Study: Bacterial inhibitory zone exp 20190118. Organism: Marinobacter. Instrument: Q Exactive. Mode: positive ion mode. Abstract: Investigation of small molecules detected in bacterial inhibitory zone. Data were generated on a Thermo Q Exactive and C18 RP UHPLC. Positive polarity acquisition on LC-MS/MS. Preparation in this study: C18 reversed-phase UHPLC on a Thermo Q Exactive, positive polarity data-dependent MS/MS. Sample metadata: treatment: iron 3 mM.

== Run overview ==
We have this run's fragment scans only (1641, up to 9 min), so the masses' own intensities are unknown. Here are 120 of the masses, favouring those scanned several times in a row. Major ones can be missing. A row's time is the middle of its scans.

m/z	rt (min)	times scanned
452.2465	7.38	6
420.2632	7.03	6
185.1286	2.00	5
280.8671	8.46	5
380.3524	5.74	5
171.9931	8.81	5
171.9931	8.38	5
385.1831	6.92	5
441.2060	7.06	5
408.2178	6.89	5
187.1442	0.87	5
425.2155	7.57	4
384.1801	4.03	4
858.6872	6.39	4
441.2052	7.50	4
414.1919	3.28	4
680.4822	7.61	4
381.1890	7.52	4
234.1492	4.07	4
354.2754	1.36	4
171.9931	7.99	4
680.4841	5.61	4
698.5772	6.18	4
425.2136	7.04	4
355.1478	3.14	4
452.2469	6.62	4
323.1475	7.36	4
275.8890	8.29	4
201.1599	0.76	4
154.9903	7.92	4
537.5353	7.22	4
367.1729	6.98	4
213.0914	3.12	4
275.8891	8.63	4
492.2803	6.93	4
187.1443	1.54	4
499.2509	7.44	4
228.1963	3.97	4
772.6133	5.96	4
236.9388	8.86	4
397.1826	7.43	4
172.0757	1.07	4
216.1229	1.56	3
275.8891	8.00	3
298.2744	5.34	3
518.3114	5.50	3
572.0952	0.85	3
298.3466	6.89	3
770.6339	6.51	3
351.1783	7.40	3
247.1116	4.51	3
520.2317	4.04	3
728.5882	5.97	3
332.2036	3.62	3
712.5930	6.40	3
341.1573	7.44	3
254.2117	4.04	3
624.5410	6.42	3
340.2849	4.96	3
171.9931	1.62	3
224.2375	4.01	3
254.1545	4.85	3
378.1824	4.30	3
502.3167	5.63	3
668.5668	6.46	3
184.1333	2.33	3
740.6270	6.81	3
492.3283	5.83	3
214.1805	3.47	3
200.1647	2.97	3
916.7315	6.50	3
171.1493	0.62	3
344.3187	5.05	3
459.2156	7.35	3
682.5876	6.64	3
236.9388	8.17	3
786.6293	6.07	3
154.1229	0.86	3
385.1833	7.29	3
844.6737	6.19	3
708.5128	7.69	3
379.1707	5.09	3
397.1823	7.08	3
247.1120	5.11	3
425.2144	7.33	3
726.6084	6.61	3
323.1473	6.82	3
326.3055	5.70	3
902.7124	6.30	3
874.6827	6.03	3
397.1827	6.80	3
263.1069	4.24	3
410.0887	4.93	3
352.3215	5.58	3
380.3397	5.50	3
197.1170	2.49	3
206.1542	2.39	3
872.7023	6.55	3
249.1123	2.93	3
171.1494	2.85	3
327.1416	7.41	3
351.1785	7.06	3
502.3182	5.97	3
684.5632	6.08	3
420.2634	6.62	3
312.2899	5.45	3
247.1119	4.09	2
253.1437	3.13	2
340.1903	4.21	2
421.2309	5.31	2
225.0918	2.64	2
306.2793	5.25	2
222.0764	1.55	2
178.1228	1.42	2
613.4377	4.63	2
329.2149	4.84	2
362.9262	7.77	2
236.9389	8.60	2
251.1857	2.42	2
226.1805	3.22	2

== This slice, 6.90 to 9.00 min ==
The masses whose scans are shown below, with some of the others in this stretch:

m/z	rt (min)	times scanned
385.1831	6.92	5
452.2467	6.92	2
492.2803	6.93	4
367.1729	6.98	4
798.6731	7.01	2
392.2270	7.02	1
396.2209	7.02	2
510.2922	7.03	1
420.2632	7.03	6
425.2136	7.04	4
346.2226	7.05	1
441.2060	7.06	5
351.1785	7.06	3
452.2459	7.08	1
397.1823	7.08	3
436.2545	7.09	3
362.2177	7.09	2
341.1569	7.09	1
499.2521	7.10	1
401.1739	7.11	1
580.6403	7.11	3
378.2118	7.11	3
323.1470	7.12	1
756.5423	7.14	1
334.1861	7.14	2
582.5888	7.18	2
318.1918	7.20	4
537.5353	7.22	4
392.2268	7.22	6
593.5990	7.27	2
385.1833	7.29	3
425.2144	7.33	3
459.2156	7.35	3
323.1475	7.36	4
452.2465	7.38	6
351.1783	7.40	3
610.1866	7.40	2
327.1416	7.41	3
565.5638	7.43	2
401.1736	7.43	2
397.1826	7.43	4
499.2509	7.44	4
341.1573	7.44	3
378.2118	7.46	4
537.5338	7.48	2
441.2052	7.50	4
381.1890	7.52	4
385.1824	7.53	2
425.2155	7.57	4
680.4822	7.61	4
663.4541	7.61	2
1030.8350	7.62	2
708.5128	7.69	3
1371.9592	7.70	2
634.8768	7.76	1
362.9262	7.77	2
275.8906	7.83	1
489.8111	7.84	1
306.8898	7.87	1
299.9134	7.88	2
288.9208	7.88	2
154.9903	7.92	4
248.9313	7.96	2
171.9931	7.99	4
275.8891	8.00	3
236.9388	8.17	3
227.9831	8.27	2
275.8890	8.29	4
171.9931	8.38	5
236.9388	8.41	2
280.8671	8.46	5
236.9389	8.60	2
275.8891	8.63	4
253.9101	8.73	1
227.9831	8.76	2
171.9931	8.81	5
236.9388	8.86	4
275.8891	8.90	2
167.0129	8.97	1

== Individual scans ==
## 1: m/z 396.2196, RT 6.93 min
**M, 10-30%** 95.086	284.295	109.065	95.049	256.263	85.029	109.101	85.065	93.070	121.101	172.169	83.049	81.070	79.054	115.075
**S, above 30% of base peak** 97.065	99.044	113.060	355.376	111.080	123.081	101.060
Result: Fragments with one fitting formula: 113.060 C6H9O2+, 111.080 C7H11O+, 101.060 C5H9O2+, 99.044 C5H7O2+, 97.065 C6H9O+. Ranked ion formulas (unconfirmed): C21H34NO4S+ 0.32. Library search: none.

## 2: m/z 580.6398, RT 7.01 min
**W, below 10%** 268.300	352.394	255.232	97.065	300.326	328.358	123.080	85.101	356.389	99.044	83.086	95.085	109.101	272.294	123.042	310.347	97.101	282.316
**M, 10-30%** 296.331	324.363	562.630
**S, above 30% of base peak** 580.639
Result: Ion C39H82NO+, likely [M+H]+ of C39H81NO; structure open. Class: Organonitrogen compounds.

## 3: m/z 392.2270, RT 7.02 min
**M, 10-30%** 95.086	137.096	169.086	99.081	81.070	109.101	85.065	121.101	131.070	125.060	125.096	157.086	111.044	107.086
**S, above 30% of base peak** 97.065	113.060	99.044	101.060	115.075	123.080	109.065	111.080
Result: Ion C18H34NO8+, likely [M+NH4]+ of C18H30O8; structure open.
Chance of each structure for C18H30O8 [M+NH4]+: CC(OCC1CO1)C(OCC1CO1)C(OCC1CO1)C(C)OCC1CO1, p=7%; C(OCC(COCC1CO1)C(COCC1CO1)COCC1CO1)C1CO1, p=4%; none of these, p=89%

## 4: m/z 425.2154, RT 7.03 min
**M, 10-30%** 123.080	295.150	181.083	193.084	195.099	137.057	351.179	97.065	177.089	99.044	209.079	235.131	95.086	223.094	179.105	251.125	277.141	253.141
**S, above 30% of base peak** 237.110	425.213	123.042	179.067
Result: Ion C20H34NaO8+, likely [M+Na]+ of C20H34O8; structure open.

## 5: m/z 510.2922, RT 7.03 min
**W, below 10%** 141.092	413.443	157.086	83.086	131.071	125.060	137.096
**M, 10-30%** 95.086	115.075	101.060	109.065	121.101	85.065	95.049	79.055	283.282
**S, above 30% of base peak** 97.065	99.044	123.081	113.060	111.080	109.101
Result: Tentative composition C23H44NO11+. Another ion of the same compound would help confirm this.

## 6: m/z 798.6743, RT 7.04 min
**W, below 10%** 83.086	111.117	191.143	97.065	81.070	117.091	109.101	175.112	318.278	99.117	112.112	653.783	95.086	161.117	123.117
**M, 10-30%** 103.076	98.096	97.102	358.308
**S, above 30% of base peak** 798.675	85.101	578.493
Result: Fragments with one fitting formula: 103.076 C5H11O2+, 98.096 C6H12N+, 97.102 C7H13+, 85.101 C6H13+, 83.086 C6H11+. No formula scored well. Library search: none.

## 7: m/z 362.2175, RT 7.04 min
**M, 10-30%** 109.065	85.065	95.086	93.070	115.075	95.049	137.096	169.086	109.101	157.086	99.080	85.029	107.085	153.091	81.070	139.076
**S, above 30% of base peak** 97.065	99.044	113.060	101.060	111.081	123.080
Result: Ion C17H32NO7+, likely [M+NH4]+ of C17H28O7; structure open.

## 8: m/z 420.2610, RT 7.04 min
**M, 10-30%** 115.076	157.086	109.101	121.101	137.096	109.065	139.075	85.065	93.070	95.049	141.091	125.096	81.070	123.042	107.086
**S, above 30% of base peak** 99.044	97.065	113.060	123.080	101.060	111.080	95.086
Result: Ion C20H38NO8+, likely [M+NH4]+ of C20H34O8; structure open. Another ion of the same compound would help confirm this.

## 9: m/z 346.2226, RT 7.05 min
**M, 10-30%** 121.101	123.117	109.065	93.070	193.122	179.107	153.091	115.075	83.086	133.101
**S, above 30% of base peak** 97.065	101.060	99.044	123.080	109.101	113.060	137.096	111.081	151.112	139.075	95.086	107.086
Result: Ion C17H32NO6+, likely [M+NH4]+ of C17H28O6; structure open.

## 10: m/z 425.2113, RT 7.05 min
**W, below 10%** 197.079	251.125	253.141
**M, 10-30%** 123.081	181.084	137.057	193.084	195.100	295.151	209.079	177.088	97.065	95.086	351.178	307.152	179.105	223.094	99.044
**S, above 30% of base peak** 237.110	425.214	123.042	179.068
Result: Fragments with one fitting formula: 99.044 C5H7O2+, 97.065 C6H9O+, 95.086 C7H11+. No formula scored well. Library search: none.

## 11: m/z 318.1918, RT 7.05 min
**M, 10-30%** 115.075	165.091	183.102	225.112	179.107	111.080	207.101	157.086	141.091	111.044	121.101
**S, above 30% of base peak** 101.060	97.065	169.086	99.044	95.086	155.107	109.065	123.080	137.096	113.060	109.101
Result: Ion formula C15H28NO6+; adduct and structure open.

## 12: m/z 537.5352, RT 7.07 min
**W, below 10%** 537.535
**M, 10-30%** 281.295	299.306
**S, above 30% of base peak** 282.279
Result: Likely N-[2-(hexadecanoylamino)ethyl]hexadecanamide, CCCCCCCCCCCCCCCC(=O)NCCNC(=O)CCCCCCCCCCCCCCC or a close isomer (C34H68N2O2, [M+H]+).

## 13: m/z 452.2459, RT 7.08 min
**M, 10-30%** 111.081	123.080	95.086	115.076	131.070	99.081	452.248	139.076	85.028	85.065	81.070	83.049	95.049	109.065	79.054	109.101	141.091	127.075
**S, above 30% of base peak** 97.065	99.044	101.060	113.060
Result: Fragments with one fitting formula: 113.060 C6H9O2+, 111.081 C7H11O+, 101.060 C5H9O2+, 99.044 C5H7O2+, 97.065 C6H9O+. Ranked ion formulas (unconfirmed): C24H38NO5S+ 0.43. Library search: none.

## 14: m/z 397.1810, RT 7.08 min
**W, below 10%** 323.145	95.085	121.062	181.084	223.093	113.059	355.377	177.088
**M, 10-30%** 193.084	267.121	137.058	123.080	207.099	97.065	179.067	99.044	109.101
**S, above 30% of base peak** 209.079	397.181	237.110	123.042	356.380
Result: Fragments with one fitting formula: 109.101 C8H13+, 99.044 C5H7O2+, 95.085 C7H11+. No formula scored well. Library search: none.

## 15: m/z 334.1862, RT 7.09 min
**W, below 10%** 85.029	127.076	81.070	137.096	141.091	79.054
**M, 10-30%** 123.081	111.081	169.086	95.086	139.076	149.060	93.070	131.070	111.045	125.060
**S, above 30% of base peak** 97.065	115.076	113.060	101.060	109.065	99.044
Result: Ion C15H28NO7+, likely [M+NH4]+ of C15H24O7; structure open.

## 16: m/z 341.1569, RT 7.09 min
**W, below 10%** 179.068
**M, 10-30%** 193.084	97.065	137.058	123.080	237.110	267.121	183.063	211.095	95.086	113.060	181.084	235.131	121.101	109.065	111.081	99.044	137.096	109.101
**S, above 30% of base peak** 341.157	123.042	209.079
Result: Ion C15H26NaO7+, likely [M+Na]+ of C15H26O7; structure open.

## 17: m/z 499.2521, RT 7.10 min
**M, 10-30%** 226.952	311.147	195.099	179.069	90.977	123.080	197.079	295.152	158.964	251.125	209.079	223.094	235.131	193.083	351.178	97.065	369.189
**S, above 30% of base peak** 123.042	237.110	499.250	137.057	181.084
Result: Tentative composition C23H40NaO10+.

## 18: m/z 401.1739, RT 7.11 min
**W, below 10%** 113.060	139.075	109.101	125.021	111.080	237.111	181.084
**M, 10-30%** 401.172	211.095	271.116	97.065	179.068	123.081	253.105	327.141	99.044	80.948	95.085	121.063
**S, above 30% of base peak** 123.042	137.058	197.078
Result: Fragments with one fitting formula: 113.060 C6H9O2+, 109.101 C8H13+, 99.044 C5H7O2+, 97.065 C6H9O+, 95.085 C7H11+. No formula scored well. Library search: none.

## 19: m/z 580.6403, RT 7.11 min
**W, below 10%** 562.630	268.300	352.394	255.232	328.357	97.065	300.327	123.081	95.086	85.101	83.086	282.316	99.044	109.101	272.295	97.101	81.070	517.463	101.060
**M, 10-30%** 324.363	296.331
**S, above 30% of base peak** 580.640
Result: Ion C39H82NO+, likely [M+H]+ of C39H81NO; structure open.

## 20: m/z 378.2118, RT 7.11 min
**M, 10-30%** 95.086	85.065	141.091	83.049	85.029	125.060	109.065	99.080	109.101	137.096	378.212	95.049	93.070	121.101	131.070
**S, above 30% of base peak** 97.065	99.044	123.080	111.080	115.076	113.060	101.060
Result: Ion formula C17H32NO8+; adduct and structure open.
Chance of each structure for C17H28O8 [M+NH4]+: C(OCC(COCC1CO1)(COCC1CO1)COCC1CO1)C1CO1, p=25%; none of these, p=75%

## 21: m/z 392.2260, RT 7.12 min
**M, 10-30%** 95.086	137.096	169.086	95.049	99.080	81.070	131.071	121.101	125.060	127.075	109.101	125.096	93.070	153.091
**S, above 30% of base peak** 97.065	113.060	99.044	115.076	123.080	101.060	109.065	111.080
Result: Tentative composition C18H34NO8+.

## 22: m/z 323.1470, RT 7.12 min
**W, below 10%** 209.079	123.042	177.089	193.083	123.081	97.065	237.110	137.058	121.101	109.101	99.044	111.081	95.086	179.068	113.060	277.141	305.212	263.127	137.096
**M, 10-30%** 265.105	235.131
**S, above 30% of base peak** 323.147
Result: Precursor loses C6H10O4 to 177.089. Ion C15H24NaO6+, likely [M+Na]+ of C15H24O6; structure open.

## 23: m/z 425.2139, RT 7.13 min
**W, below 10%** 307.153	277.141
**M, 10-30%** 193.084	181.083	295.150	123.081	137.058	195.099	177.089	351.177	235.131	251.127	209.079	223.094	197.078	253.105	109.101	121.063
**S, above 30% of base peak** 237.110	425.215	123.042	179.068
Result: Ion C20H34NaO8+, likely [M+Na]+ of C20H34O8; structure open.

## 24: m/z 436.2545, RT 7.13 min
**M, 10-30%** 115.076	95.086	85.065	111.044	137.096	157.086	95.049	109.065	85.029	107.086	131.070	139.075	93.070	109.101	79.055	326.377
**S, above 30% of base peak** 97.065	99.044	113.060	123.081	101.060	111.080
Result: Ion C20H38NO9+, likely [M+NH4]+ of C20H34O9; structure open.

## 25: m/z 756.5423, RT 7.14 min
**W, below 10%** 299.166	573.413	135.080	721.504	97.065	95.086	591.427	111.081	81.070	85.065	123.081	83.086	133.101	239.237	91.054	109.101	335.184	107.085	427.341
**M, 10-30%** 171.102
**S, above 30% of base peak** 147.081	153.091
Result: Ion C45H74NO8+, likely [M+NH4]+ of C45H70O8; structure open.

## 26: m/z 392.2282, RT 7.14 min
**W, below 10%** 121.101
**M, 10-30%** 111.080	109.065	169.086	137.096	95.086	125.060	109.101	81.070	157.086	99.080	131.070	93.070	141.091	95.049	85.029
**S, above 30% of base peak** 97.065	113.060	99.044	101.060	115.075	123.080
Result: Ion C18H34NO8+, likely [M+NH4]+ of C18H30O8; structure open.
Chance of each structure for C18H30O8 [M+NH4]+: CC(OCC1CO1)C(OCC1CO1)C(OCC1CO1)C(C)OCC1CO1, p=7%; C(OCC(COCC1CO1)C(COCC1CO1)COCC1CO1)C1CO1, p=4%; none of these, p=89%

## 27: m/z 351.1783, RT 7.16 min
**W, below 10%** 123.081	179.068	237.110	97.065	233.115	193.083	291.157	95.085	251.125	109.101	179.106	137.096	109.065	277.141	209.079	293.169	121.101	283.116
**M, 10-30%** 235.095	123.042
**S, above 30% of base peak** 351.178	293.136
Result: Ion C17H28NaO6+, likely [M+Na]+ of C17H28O6; structure open.

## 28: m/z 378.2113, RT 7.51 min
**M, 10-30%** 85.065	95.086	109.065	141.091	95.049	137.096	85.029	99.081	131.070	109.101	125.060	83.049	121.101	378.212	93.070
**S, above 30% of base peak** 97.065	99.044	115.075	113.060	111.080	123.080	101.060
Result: Tentative composition C17H32NO8+. This scan alone may not settle the call.
Chance of each structure for C17H28O8 [M+NH4]+: C(OCC(COCC1CO1)(COCC1CO1)COCC1CO1)C1CO1, p=20%; none of these, p=80%

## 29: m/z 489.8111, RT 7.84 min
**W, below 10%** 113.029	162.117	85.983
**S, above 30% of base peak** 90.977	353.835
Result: Reads as inorganic or metal-containing ion.

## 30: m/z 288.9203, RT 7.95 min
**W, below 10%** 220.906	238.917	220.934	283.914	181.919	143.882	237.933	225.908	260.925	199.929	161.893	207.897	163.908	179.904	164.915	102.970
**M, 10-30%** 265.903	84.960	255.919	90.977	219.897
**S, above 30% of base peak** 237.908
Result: Reads as inorganic or metal-containing ion. This scan alone may not settle the call.

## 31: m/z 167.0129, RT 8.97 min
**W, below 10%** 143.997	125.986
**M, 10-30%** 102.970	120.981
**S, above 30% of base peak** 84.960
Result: Reads as inorganic or metal-containing ion.

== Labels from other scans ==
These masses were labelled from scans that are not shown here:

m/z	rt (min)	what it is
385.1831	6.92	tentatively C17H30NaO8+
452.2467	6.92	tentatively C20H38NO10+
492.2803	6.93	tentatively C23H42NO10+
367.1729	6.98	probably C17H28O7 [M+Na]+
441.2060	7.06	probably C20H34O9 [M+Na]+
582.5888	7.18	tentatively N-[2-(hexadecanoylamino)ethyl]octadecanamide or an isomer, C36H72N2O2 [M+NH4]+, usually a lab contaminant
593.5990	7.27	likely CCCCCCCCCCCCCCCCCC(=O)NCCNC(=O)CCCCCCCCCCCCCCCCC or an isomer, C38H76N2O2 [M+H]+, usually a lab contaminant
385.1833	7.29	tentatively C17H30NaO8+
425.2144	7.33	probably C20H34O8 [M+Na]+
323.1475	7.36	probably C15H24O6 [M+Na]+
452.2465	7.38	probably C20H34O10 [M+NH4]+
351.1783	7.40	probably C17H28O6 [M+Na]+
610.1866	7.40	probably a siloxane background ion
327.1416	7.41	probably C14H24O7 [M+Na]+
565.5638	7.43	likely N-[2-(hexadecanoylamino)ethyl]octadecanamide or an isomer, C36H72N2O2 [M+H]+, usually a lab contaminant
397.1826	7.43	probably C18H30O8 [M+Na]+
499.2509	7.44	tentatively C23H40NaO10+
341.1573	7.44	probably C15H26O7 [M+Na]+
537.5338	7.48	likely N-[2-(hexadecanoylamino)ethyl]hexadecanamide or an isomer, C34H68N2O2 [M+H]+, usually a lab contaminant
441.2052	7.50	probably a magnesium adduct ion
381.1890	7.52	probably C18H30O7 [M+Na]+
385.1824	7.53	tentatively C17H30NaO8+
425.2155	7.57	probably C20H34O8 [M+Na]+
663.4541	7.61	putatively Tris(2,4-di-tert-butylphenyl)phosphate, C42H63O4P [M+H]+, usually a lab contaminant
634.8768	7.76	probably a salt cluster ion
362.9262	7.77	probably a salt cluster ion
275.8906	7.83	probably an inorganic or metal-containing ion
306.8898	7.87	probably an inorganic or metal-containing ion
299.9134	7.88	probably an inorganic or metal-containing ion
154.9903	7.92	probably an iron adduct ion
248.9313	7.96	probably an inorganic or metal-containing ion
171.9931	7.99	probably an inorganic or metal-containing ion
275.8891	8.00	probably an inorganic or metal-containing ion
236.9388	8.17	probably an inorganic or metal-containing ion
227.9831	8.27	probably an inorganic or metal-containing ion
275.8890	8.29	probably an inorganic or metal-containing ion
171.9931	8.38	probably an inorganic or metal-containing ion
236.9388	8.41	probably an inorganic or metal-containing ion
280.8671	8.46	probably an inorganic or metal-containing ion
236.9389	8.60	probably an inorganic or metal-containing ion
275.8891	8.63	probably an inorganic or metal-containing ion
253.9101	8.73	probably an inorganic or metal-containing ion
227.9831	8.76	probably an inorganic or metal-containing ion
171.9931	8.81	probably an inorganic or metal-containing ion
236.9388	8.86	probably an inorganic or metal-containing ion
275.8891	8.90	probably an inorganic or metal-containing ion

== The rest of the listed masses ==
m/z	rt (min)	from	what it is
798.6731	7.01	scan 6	unknown
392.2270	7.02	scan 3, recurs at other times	probably C18H30O8 [M+NH4]+ (perhaps background, or a peak's tail)
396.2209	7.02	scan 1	unknown
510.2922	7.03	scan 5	tentatively C23H44NO11+
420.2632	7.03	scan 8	probably C20H34O8 [M+NH4]+
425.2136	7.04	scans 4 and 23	probably C20H34O8 [M+Na]+
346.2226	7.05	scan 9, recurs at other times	probably C17H28O6 [M+NH4]+ (perhaps background, or a peak's tail)
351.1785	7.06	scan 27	probably C17H28O6 [M+Na]+
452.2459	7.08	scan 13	unknown
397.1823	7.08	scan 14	unknown
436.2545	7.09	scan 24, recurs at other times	probably C20H34O9 [M+NH4]+ (perhaps background, or a peak's tail)
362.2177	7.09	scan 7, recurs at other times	probably C17H28O7 [M+NH4]+ (perhaps background, or a peak's tail)
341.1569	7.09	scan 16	probably C15H26O7 [M+Na]+
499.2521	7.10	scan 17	tentatively C23H40NaO10+
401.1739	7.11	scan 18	unknown
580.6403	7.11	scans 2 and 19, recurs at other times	probably C39H81NO [M+H]+ (perhaps background, or a peak's tail)
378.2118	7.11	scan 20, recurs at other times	C17H32NO8+ (perhaps background, or a peak's tail)
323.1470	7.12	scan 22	probably C15H24O6 [M+Na]+
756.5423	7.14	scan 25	probably C45H70O8 [M+NH4]+
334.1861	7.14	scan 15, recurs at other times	probably C15H24O7 [M+NH4]+ (perhaps background, or a peak's tail)
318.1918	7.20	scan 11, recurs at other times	C15H28NO6+ (perhaps background, or a peak's tail)
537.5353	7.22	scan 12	likely N-[2-(hexadecanoylamino)ethyl]hexadecanamide or an isomer, C34H68N2O2 [M+H]+, usually a lab contaminant
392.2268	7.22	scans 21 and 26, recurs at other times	probably C18H30O8 [M+NH4]+ (perhaps background, or a peak's tail)
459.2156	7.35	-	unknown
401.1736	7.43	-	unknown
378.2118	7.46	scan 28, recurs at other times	tentatively C17H32NO8+ (perhaps background, or a peak's tail)
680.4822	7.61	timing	probably [M+NH4]+ of the molecule that gives 663.4541 (putatively Tris(2,4-di-tert-butylphenyl)phosphate), usually a lab contaminant
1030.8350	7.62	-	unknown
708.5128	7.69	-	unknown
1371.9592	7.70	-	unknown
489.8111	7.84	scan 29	probably an inorganic or metal-containing ion
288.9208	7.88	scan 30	probably an inorganic or metal-containing ion
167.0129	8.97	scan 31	probably an inorganic or metal-containing ion

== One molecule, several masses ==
- At 7.61 min, 2 masses probably come from one molecule, putatively Tris(2,4-di-tert-butylphenyl)phosphate (C42H63O4P), usually a lab contaminant: 663.4541 [M+H]+ and 680.4822 [M+NH4]+.